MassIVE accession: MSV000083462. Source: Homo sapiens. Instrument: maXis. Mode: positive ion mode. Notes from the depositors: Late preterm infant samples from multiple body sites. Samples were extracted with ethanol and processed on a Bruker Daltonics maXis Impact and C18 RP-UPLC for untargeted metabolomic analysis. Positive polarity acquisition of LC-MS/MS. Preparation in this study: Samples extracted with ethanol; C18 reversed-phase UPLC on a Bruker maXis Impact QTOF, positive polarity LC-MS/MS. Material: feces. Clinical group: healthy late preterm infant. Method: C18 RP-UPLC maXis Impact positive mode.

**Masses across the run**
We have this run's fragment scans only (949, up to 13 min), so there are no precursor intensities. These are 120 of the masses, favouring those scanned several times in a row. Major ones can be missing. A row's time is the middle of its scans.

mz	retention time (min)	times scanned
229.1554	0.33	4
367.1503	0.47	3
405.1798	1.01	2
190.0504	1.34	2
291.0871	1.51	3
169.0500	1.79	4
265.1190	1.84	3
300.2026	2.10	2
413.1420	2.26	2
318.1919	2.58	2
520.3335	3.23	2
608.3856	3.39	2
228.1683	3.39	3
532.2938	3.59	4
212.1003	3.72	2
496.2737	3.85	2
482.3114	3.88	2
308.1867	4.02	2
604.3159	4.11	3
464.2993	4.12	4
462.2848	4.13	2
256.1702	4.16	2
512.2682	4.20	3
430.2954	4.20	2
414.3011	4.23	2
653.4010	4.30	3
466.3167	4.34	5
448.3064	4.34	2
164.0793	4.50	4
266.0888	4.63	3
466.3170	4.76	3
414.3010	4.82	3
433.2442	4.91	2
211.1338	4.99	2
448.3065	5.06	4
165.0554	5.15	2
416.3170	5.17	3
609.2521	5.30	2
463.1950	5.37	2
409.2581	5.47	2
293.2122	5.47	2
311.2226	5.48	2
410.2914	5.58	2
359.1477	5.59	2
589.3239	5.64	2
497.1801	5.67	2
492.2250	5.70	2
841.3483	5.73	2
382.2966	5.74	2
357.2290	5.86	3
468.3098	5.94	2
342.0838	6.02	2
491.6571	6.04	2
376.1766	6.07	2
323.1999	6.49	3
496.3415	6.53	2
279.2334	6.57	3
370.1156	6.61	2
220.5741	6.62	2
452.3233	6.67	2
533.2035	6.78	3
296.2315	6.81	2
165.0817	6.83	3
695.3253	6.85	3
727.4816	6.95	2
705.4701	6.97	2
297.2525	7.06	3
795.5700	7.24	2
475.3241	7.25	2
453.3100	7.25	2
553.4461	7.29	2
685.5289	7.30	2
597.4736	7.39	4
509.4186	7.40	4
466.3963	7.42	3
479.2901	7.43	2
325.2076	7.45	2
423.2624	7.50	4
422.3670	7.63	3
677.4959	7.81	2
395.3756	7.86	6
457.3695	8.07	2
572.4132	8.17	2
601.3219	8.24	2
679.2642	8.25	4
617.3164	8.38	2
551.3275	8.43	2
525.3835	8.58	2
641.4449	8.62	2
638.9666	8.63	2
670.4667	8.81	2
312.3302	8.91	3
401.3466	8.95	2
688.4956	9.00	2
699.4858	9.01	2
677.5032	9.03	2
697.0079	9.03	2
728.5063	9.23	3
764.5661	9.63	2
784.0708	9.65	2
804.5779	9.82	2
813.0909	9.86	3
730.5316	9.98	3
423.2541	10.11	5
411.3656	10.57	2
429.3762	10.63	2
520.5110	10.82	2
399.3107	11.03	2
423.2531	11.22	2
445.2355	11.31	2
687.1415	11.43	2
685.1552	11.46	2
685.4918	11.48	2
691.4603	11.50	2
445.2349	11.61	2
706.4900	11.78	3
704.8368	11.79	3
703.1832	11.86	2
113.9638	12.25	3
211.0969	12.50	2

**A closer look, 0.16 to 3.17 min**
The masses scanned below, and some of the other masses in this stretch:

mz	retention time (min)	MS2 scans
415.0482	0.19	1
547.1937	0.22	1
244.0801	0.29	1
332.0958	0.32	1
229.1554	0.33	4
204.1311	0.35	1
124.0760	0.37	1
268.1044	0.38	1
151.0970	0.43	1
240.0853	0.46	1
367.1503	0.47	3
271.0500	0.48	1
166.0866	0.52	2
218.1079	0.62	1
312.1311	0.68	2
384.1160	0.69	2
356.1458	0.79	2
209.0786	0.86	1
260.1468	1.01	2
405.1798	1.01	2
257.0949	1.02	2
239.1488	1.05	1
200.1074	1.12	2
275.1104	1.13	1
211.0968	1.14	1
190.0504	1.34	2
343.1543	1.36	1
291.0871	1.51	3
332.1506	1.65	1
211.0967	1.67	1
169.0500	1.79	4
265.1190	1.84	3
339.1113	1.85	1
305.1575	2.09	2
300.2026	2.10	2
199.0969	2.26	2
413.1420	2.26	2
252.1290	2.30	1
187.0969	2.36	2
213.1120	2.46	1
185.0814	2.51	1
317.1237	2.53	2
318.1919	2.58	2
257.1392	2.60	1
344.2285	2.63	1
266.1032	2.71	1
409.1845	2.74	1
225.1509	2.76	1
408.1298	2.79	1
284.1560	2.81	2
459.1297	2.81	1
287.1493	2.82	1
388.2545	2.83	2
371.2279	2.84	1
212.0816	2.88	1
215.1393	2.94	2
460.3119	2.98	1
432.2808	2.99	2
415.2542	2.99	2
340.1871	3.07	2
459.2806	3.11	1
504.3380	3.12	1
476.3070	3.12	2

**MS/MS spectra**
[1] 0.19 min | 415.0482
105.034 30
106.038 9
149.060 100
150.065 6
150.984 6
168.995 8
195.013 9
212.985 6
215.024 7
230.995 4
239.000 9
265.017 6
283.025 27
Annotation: Reads as inorganic or metal-containing ion. This scan alone may not settle the call. (p = 0.76)

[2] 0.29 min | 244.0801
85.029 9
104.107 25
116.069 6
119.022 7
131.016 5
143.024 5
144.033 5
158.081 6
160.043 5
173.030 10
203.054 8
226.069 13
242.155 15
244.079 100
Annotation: Likely formula C8H15NO6 ([M+Na]+, ion C8H15NNaO6+). This scan alone may not settle the call. (p = 0.78).
Structure candidates for C8H15NO6 [M+Na]+, most likely first:
- 7% N-acetylglucosamine, CC(=O)NC1C(O)OC(CO)C(O)C1O
- 3% N-Acetyl-D-Mannosamine, CC(=O)NC(C=O)C(O)C(O)C(O)CO
- 90% not listed
Peaks:
- 85.029 = C4H5O2+
- 104.107 = C5H14NO+
- 158.081 = C7H12NO3+ (CH3NaO3 lost)
- 203.054 = C6H12NaO6+ (C2H3N lost)
- 226.069 = C8H13NNaO5+ (H2O lost)
- 244.079 = C8H15NNaO6+ precursor

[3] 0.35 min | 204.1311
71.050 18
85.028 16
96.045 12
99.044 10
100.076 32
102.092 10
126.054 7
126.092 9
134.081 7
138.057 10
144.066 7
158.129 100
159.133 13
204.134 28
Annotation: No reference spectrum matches. No confident formula.

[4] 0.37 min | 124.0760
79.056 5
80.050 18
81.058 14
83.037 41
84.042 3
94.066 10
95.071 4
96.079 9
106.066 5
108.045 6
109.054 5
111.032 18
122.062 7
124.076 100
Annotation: Likely formula C7H9NO ([M+H]+, ion C7H10NO+). (p = 0.98). Class: Pyridines and derivatives.
Peaks:
- 80.050 = C5H6N+ (C2H4O lost)
- 94.066 = C6H8N+ (CH2O lost)
- 106.066 = C7H8N+ (H2O lost)
- 108.045 = C6H6NO+ (CH4 lost)
- 109.054 = C6H7NO+•
- 124.076 = C7H10NO+ precursor

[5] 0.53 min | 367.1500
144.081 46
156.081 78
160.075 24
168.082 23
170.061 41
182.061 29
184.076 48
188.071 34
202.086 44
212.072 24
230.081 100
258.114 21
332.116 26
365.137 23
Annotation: Formula C17H22N2O7, ion [M+H]+. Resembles 1-beta-D-Glucopyranosyl-L-tryptophan (NC(Cc1cn(C2OC(CO)C(O)C(O)C2O)c2ccccc12)C(=O)O) but not peak for peak; possibly an isomer. Class: Nucleosides, nucleotides, and analogues > Nucleoside and nucleotide analogues.
Peaks:
- 144.081 = C10H10N+
- 156.081 = C11H10N+
- 160.075 = C10H10NO+
- 168.082 = C12H10N+
- 170.061 = C11H8NO+
- 182.061 = C12H8NO+
- 184.076 = C12H10NO+
- 188.071 = C11H10NO2+
- 202.086 = C12H12NO2+
- 230.081 = C13H12NO3+
- 258.114 = C15H16NO3+

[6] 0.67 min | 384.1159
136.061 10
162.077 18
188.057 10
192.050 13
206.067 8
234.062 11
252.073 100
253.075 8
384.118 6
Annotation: Neutral formula C14H17N5O8 ([M+H]+); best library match S-N6-succinyladenosine, SMILES O=C(O)CC(Nc1ncnc2c1ncn2C1OC(CO)C(O)C1O)C(=O)O. Compound class: Nucleosides, nucleotides, and analogues > Purine nucleosides.
Peaks:
- 192.050 = C6H10NO6+
- 252.073 = C9H10N5O4+
- 384.118 = C14H18N5O8+ precursor

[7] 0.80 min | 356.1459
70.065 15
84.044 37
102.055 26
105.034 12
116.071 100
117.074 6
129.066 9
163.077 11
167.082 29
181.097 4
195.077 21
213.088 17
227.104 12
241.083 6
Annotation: Likely formula C15H21N3O7 ([M+H]+, ion C15H22N3O7+). (p = 0.71).
Structure candidates, most likely first:
- 18% Glu-Glu-Pro, NC(CCC(=O)O)C(=O)NC(CCC(=O)O)C(=O)N1CCCC1C(=O)O as [M+H-H2O]+
- 13% O=C(O)CCC(NC(=O)C1CCC(=O)N1)C(=O)N1CCCC1C(=O)O as [M+H]+ (in silico)
- 69% not listed
Peaks:
- 70.065 = C4H8N+
- 84.044 = C4H6NO+
- 102.055 = C4H8NO2+
- 105.034 = C7H5O+
- 116.071 = C5H10NO2+
- 129.066 = C5H9N2O2+
- 163.077 = C10H11O2+
- 167.082 = C8H11N2O2+
- 195.077 = C9H11N2O3+
- 213.088 = C9H13N2O4+
- 227.104 = C10H15N2O4+
- 241.083 = C10H13N2O5+

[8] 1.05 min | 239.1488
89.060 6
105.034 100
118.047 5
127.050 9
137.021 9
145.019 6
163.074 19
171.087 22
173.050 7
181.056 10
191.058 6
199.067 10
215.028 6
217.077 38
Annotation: Ion formula probably C10H23O6+. This ion alone may not settle the call. (p = 0.85).
Peaks:
- 89.060 = C4H9O2+
- 105.034 = C7H5O+

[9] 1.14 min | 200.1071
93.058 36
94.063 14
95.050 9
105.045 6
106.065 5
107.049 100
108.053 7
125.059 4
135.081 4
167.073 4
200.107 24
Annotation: Likely formula C13H13NO ([M+H]+, ion C13H14NO+). This scan alone may not settle the call. (p = 0.91).
Peaks:
- 93.058 = C6H7N+•
- 95.050 = C6H7O+
- 106.065 = C7H8N+ (C6H6O lost)
- 107.049 = C7H7O+ (C6H7N lost)
- 200.107 = C13H14NO+ precursor

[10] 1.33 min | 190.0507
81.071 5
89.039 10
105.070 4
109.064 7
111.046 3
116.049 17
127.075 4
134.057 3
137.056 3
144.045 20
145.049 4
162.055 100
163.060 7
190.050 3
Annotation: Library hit: Kynurenic acid; C10H7NO3; [M+H]+; O=C(O)c1cc(=O)c2ccccc2[nH]1. The isomer 1-oxo-1,2-dihydroisoquinoline-3-carboxylic acid (O=C(O)c1cc2ccccc2c(=O)[nH]1) fits about as well. (Organoheterocyclic compounds > Quinolines and derivatives).
Peaks:
- 89.039 = C7H5+
- 116.049 = C8H6N+ (C2H2O3 lost)
- 144.045 = C9H6NO+ (CH2O2 lost)
- 162.055 = C9H8NO2+ (CO lost)
- 190.050 = C10H8NO3+ precursor

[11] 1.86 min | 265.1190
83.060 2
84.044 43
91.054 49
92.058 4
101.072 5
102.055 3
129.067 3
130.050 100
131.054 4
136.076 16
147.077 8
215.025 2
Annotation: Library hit: Phenylacetylglutamine; C13H16N2O4; [M+H]+; NC(=O)CCC(NC(=O)Cc1ccccc1)C(=O)O. Class: Carboxylic acids and derivatives.
Peaks:
- 83.060 = C4H7N2+
- 84.044 = C4H6NO+
- 91.054 = C7H7+ benzyl/tropylium
- 101.072 = C4H9N2O+
- 102.055 = C4H8NO2+
- 129.067 = C5H9N2O2+
- 130.050 = C5H8NO3+
- 136.076 = C8H10NO+
- 147.077 = C5H11N2O3+

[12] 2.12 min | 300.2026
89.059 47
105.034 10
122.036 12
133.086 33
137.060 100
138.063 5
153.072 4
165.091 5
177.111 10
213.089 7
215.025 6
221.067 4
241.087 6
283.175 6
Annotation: [M+NH4]+ of C12H26O7: Hexaethylene glycol, OCCOCCOCCOCCOCCOCCO. (p = 0.94). Class: Organooxygen compounds.
Structure candidates for C12H26O7 [M+NH4]+, most likely first:
- 94% Hexaethylene glycol, OCCOCCOCCOCCOCCOCCO
- 6% not listed
Peaks:
- 89.059 = C4H9O2+
- 105.034 = C7H5O+
- 122.036 = C7H6O2+•
- 133.086 = C6H13O3+
- 137.060 = C8H9O2+
- 165.091 = C10H13O2+
- 283.175 = C12H27O7+ (NH3 lost)

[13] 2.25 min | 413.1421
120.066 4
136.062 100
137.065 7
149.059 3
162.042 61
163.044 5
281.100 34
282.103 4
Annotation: C15H20N6O8, seen as [M+H]+. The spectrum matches N6-Threonylcarbamoyladenosine, OC(C)C(NC(=O)Nc1ncnc2c1ncn2C1OC(CO)C(O)C1O)C(=O)O (MSI level 2). Compound class: Nucleosides, nucleotides, and analogues > Purine nucleosides.
Peaks:
- 120.066 = C4H10NO3+
- 136.062 = C5H6N5+ protonated adenine
- 162.042 = C6H4N5O+
- 281.100 = C10H13N6O4+

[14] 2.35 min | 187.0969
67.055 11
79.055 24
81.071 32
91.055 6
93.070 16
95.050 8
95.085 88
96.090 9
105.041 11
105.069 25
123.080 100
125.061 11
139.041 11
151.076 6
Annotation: Likely formula C9H14O4 ([M+H]+, ion C9H15O4+). (p = 0.98).
Peaks:
- 67.055 = C5H7+
- 79.055 = C6H7+
- 81.071 = C6H9+
- 91.055 = C7H7+
- 93.070 = C7H9+ (C2H6O4 lost)
- 95.050 = C6H7O+ (C3H8O3 lost)
- 95.085 = C7H11+ (C2H4O4 lost)
- 105.069 = C8H9+
- 123.080 = C8H11O+ (CH2O2 + H2O lost)
- 125.061 = C7H9O2+ (C2H6O2 lost)
- 151.076 = C9H11O2+ (2 H2O lost)

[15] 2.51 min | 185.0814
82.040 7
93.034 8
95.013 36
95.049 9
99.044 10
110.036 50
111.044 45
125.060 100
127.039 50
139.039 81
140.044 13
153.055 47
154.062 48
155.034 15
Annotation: Composition C9H13O4+; not identified further. (p = 1.00). Class: Phenols.
Peaks:
- 93.034 = C6H5O+ (C3H8O3 lost)
- 95.013 = C5H3O2+ (C4H10O2 lost)
- 95.049 = C6H7O+ (C3H6O3 lost)
- 99.044 = C5H7O2+ (C4H6O2 lost)
- 110.036 = C6H6O2+•
- 111.044 = C6H7O2+ (C3H6O2 lost)
- 125.060 = C7H9O2+ (C2H4O2 lost)
- 127.039 = C6H7O3+ (C3H6O lost)
- 139.039 = C7H7O3+ (C2H6O lost)
- 153.055 = C8H9O3+ (CH4O lost)
- 154.062 = C8H10O3+•
- 155.034 = C7H7O4+ (C2H6 lost)

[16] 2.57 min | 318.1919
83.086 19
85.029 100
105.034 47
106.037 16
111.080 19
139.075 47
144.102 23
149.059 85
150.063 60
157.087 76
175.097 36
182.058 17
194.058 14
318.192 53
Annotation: [M+H]+ of CAR 8:1;O2, C15H27NO6 (rule-based lipid annotation). The places of the oxygens and of any double bond are not determined.
Peaks:
- 83.086 = C6H11+
- 85.029 = C4H5O2+
- 105.034 = C7H5O+
- 111.080 = C7H11O+
- 139.075 = C8H11O2+
- 144.102 = C7H14NO2+
- 149.059 = C9H9O2+
- 157.087 = C8H13O3+
- 175.097 = C8H15O4+
- 318.192 = C15H28NO6+ precursor

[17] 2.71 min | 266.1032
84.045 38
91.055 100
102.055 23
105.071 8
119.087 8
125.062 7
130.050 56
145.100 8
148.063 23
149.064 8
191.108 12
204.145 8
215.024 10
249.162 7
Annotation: [M+H]+ of C13H15NO5, probably N-Phenylacetylglutamic acid, O=C(O)CCC(NC(=O)Cc1ccccc1)C(=O)O. (p = 0.81). Class: Carboxylic acids and derivatives.
Structure candidates for C13H15NO5 [M+H]+, most likely first:
- 81% N-Phenylacetylglutamic acid, O=C(O)CCC(NC(=O)Cc1ccccc1)C(=O)O
- 19% not listed
Peaks:
- 84.045 = C4H6NO+
- 91.055 = C7H7+ benzyl/tropylium
- 102.055 = C4H8NO2+
- 105.071 = C8H9+
- 119.087 = C9H11+
- 130.050 = C5H8NO3+
- 191.108 = C12H15O2+ (CHNO3 lost)

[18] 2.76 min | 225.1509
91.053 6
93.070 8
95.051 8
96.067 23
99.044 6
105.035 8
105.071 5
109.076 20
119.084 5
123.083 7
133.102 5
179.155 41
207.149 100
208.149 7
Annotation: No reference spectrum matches. No confident formula. Fragments with one fitting formula: 133.102 C10H13+.

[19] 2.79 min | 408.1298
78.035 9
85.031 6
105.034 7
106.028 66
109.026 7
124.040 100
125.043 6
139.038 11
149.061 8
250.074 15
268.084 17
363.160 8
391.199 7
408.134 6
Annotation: Likely formula C19H21NO9 ([M+H]+, ion C19H22NO9+). (p = 0.95). Class: Organooxygen compounds.
Peaks:
- 78.035 = C5H4N+
- 105.034 = C7H5O+
- 106.028 = C6H4NO+
- 124.040 = C6H6NO2+
- 139.038 = C7H7O3+
- 149.061 = C9H9O2+
- 408.134 = C19H22NO9+ precursor

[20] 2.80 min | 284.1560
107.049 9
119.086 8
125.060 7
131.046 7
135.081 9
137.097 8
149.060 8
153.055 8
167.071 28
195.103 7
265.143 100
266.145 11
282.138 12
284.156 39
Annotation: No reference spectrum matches. No confident formula.

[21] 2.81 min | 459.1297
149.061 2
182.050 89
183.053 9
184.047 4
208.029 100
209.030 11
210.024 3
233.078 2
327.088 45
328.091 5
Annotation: [M+H]+ of C16H22N6O8S, probably CSc1nc(NC(=O)NC(C(=O)O)C(C)O)c2ncn(C3OC(CO)C(O)C3O)c2n1. (p = 0.74). Class: Purine nucleosides.
Structure candidates for C16H22N6O8S [M+H]+, most likely first:
- 74% CSc1nc(NC(=O)NC(C(=O)O)C(C)O)c2ncn(C3OC(CO)C(O)C3O)c2n1
- 26% not listed
Peaks:
- 182.050 = C6H8N5S+
- 184.047 = C5H6N5O3+
- 208.029 = C7H6N5OS+
- 327.088 = C11H15N6O4S+

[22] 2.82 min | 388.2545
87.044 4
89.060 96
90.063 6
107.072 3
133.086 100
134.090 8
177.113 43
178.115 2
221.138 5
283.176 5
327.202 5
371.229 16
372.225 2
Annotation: [M+NH4]+ of C16H34O9, probably Octaethylene glycol, OCCOCCOCCOCCOCCOCCOCCOCCO. (p = 0.89). Class: Organooxygen compounds.
Structure candidates for C16H34O9 [M+NH4]+, most likely first:
- 89% Octaethylene glycol, OCCOCCOCCOCCOCCOCCOCCOCCO
- 11% not listed
Peaks:
- 87.044 = C4H7O2+
- 89.060 = C4H9O2+
- 133.086 = C6H13O3+
- 177.113 = C8H17O4+
- 283.176 = C12H27O7+
- 327.202 = C14H31O8+ (C2H7NO lost)
- 371.229 = C16H35O9+ (NH3 lost)

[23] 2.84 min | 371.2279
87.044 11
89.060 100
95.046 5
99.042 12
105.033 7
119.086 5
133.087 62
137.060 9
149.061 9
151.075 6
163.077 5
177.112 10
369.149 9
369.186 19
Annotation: Comes out with scan 22, and the two masses fit one molecule, C16H34O9, as [M+NH4]+ there and [M+H]+ here. [M+H]+ of C16H34O9, probably Octaethylene glycol, OCCOCCOCCOCCOCCOCCOCCOCCO. (p = 0.87). Class: Organooxygen compounds.
Structure candidates for C16H34O9 [M+H]+, most likely first:
- 87% Octaethylene glycol, OCCOCCOCCOCCOCCOCCOCCOCCO
- 13% not listed
Peaks:
- 87.044 = C4H7O2+
- 89.060 = C4H9O2+
- 105.033 = C7H5O+
- 119.086 = C9H11+
- 133.087 = C6H13O3+
- 137.060 = C8H9O2+
- 149.061 = C9H9O2+
- 151.075 = C9H11O2+
- 177.112 = C8H17O4+

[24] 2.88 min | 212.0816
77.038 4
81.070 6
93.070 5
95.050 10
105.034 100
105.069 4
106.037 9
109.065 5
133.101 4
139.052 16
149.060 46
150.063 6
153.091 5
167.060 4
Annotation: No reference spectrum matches. No confident formula. Fragments with one fitting formula: 93.070 C7H9+, 81.070 C6H9+.

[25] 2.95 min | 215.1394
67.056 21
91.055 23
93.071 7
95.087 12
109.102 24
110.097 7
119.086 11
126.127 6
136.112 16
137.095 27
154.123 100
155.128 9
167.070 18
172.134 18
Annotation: Ion formula probably C10H19N2O3+. (p = 0.63).
Structure candidates for C10H18N2O3 [M+H]+, most likely first:
- 23% 2-[1-[(carbamoylamino)methyl]cyclohexyl]acetic acid, NC(=O)NCC1(CC(=O)O)CCCCC1
- 77% not listed
Peaks:
- 91.055 = C7H7+
- 93.071 = C7H9+
- 95.087 = C7H11+
- 109.102 = C8H13+
- 110.097 = C7H12N+
- 119.086 = C9H11+
- 136.112 = C9H14N+ (CH5NO3 lost)
- 154.123 = C9H16NO+ (CH3NO2 lost)
- 172.134 = C9H18NO2+ (HNCO lost)

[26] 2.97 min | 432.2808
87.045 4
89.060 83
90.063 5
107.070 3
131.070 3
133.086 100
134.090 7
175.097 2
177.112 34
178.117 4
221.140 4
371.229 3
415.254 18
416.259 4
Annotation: [M+NH4]+ of C18H38O10, probably Nonaethylene glycol, OCCOCCOCCOCCOCCOCCOCCOCCOCCO. (p = 0.87). Class: Organooxygen compounds.
Structure candidates for C18H38O10 [M+NH4]+, most likely first:
- 87% Nonaethylene glycol, OCCOCCOCCOCCOCCOCCOCCOCCOCCO
- 13% not listed
Peaks:
- 87.045 = C4H7O2+
- 89.060 = C4H9O2+
- 133.086 = C6H13O3+
- 177.112 = C8H17O4+
- 221.140 = C10H21O5+
- 415.254 = C18H39O10+ (NH3 lost)

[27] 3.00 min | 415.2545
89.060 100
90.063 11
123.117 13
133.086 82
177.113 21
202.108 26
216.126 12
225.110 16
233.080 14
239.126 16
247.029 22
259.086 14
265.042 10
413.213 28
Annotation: Appears at about the same time as scan 26, and the two masses fit one molecule, C18H38O10, as [M+NH4]+ there and [M+H]+ here. [M+H]+ of C18H38O10, probably Nonaethylene glycol, OCCOCCOCCOCCOCCOCCOCCOCCOCCO. (p = 0.74). Class: Organooxygen compounds.
Structure candidates for C18H38O10 [M+H]+, most likely first:
- 74% Nonaethylene glycol, OCCOCCOCCOCCOCCOCCOCCOCCOCCO
- 26% not listed
Peaks:
- 89.060 = C4H9O2+
- 123.117 = C9H15+
- 133.086 = C6H13O3+
- 177.113 = C8H17O4+

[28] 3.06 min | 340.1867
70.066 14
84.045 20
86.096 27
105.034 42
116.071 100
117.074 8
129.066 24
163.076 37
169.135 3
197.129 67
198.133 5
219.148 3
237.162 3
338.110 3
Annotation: Likely formula C16H25N3O5 ([M+H]+, ion C16H26N3O5+). (p = 0.75).
Structure candidates for C16H25N3O5 [M+H]+, most likely first:
- 33% CCC(C)C(NC(=O)C1CCC(=O)N1)C(=O)N1CCCC1C(=O)O
- 9% CC(C)CC(NC(=O)C1CCC(=O)N1)C(=O)N1CCCC1C(=O)O
- 58% not listed
Peaks:
- 70.066 = C4H8N+
- 84.045 = C4H6NO+
- 86.096 = C5H12N+
- 105.034 = C7H5O+
- 116.071 = C5H10NO2+
- 129.066 = C5H9N2O2+
- 163.076 = C10H11O2+
- 197.129 = C10H17N2O2+

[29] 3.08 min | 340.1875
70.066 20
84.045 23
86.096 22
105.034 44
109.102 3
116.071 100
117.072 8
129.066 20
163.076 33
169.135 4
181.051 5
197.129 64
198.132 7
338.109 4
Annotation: Likely formula C16H25N3O5 ([M+H]+, ion C16H26N3O5+). (p = 0.76).
Structure candidates for C16H25N3O5 [M+H]+, most likely first:
- 33% CCC(C)C(NC(=O)C1CCC(=O)N1)C(=O)N1CCCC1C(=O)O
- 9% CC(C)CC(NC(=O)C1CCC(=O)N1)C(=O)N1CCCC1C(=O)O
- 58% not listed
Peaks:
- 70.066 = C4H8N+
- 84.045 = C4H6NO+
- 86.096 = C5H12N+
- 105.034 = C7H5O+
- 116.071 = C5H10NO2+
- 129.066 = C5H9N2O2+
- 163.076 = C10H11O2+
- 181.051 = C9H9O4+
- 197.129 = C10H17N2O2+

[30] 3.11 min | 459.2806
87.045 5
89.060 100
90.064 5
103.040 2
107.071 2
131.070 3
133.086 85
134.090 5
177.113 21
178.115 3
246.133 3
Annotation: Composition C20H43O11+; not identified further. (p = 0.99). Class: Organooxygen compounds.
Peaks:
- 87.045 = C4H7O2+
- 89.060 = C4H9O2+
- 133.086 = C6H13O3+
- 177.113 = C8H17O4+

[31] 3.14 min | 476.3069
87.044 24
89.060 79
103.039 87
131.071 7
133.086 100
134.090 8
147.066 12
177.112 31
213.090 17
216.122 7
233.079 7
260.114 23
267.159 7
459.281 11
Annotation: Composition C20H46NO11+; not identified further. (p = 0.98). Class: Organooxygen compounds.
Peaks:
- 87.044 = C4H7O2+
- 89.060 = C4H9O2+
- 103.039 = C4H7O3+
- 131.071 = C6H11O3+
- 133.086 = C6H13O3+
- 147.066 = C6H11O4+
- 177.112 = C8H17O4+
- 216.122 = C10H18NO4+
- 260.114 = C11H18NO6+
- 459.281 = C20H43O11+ (NH3 lost)

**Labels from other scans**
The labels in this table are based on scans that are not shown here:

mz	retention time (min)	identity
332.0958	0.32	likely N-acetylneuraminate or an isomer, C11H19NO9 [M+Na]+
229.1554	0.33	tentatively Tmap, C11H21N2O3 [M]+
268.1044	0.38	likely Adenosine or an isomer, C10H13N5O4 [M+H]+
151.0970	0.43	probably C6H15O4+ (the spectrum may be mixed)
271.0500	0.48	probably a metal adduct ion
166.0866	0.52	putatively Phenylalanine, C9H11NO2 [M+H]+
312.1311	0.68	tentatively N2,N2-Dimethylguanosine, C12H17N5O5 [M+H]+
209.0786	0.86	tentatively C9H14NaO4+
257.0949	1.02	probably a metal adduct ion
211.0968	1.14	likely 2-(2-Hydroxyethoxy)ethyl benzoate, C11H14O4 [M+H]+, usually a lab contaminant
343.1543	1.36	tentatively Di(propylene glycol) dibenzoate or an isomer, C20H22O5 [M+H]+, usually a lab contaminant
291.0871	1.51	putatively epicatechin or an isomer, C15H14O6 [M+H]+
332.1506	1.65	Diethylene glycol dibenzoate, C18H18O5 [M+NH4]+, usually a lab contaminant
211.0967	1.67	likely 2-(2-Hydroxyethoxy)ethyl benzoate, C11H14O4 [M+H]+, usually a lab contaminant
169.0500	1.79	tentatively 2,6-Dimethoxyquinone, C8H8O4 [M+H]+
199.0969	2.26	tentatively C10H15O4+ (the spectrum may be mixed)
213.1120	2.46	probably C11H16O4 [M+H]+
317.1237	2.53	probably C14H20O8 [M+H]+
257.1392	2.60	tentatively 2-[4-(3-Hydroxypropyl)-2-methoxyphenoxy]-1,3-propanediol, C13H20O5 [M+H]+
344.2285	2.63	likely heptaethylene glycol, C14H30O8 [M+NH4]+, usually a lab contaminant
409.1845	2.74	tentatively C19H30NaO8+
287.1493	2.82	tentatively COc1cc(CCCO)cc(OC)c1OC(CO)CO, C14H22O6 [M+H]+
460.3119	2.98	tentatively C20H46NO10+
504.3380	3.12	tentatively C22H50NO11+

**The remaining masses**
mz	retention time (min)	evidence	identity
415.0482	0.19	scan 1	probably an inorganic or metal-containing ion
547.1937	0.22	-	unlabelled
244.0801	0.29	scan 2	probably C8H15NO6 [M+Na]+
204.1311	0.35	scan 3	unlabelled
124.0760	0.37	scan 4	probably C7H9NO [M+H]+
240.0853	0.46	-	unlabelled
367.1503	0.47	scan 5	tentatively 1-beta-D-Glucopyranosyl-L-tryptophan or an isomer, C17H22N2O7 [M+H]+
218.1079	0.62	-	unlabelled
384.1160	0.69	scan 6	putatively S-N6-succinyladenosine, C14H17N5O8 [M+H]+
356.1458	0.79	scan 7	probably C15H21N3O7 [M+H]+
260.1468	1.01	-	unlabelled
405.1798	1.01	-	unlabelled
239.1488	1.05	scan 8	tentatively C10H23O6+
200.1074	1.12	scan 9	probably C13H13NO [M+H]+
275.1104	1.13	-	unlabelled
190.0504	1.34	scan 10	putatively Kynurenic acid or an isomer, C10H7NO3 [M+H]+
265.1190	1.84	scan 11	putatively Phenylacetylglutamine, C13H16N2O4 [M+H]+
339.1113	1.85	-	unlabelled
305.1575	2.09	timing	probably [M+Na]+ of the molecule that gives 300.2026 (Hexaethylene glycol), usually a lab contaminant
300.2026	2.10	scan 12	Hexaethylene glycol, C12H26O7 [M+NH4]+, usually a lab contaminant
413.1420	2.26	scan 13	putatively N6-Threonylcarbamoyladenosine, C15H20N6O8 [M+H]+
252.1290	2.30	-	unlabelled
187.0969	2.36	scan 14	probably C9H14O4 [M+H]+
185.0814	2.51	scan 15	C9H13O4+
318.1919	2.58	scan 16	CAR 8:1;O2, C15H27NO6 [M+H]+
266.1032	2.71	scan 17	likely N-Phenylacetylglutamic acid, C13H15NO5 [M+H]+
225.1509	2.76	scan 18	unlabelled
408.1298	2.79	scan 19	probably C19H21NO9 [M+H]+
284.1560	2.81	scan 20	unlabelled
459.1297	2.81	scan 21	likely CSc1nc(NC(=O)NC(C(=O)O)C(C)O)c2ncn(C3OC(CO)C(O)C3O)c2n1, C16H22N6O8S [M+H]+
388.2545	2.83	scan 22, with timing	probably [M+NH4]+ of the molecule that gives 371.2279 (likely Octaethylene glycol), usually a lab contaminant
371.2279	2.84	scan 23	likely Octaethylene glycol, C16H34O9 [M+H]+, usually a lab contaminant
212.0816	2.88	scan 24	unlabelled
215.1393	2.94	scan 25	tentatively C10H19N2O3+
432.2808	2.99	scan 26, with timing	probably [M+NH4]+ of the molecule that gives 415.2542 (likely Nonaethylene glycol), usually a lab contaminant
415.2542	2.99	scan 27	likely Nonaethylene glycol, C18H38O10 [M+H]+, usually a lab contaminant
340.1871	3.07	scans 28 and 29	probably C16H25N3O5 [M+H]+
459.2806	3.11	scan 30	C20H43O11+, in a PEG-type series, so probably a contaminant
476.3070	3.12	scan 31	C20H46NO11+

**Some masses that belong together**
- At 2.10 min, 2 masses probably come from one molecule, Hexaethylene glycol (C12H26O7), usually a lab contaminant: 300.2026 [M+NH4]+ and 305.1575 [M+Na]+.
- At 2.84 min, 2 masses probably come from one molecule, likely Octaethylene glycol (C16H34O9), usually a lab contaminant: 371.2279 [M+H]+ and 388.2545 [M+NH4]+.
- At 2.99 min, 2 masses probably come from one molecule, likely Nonaethylene glycol (C18H38O10), usually a lab contaminant: 415.2542 [M+H]+ and 432.2808 [M+NH4]+.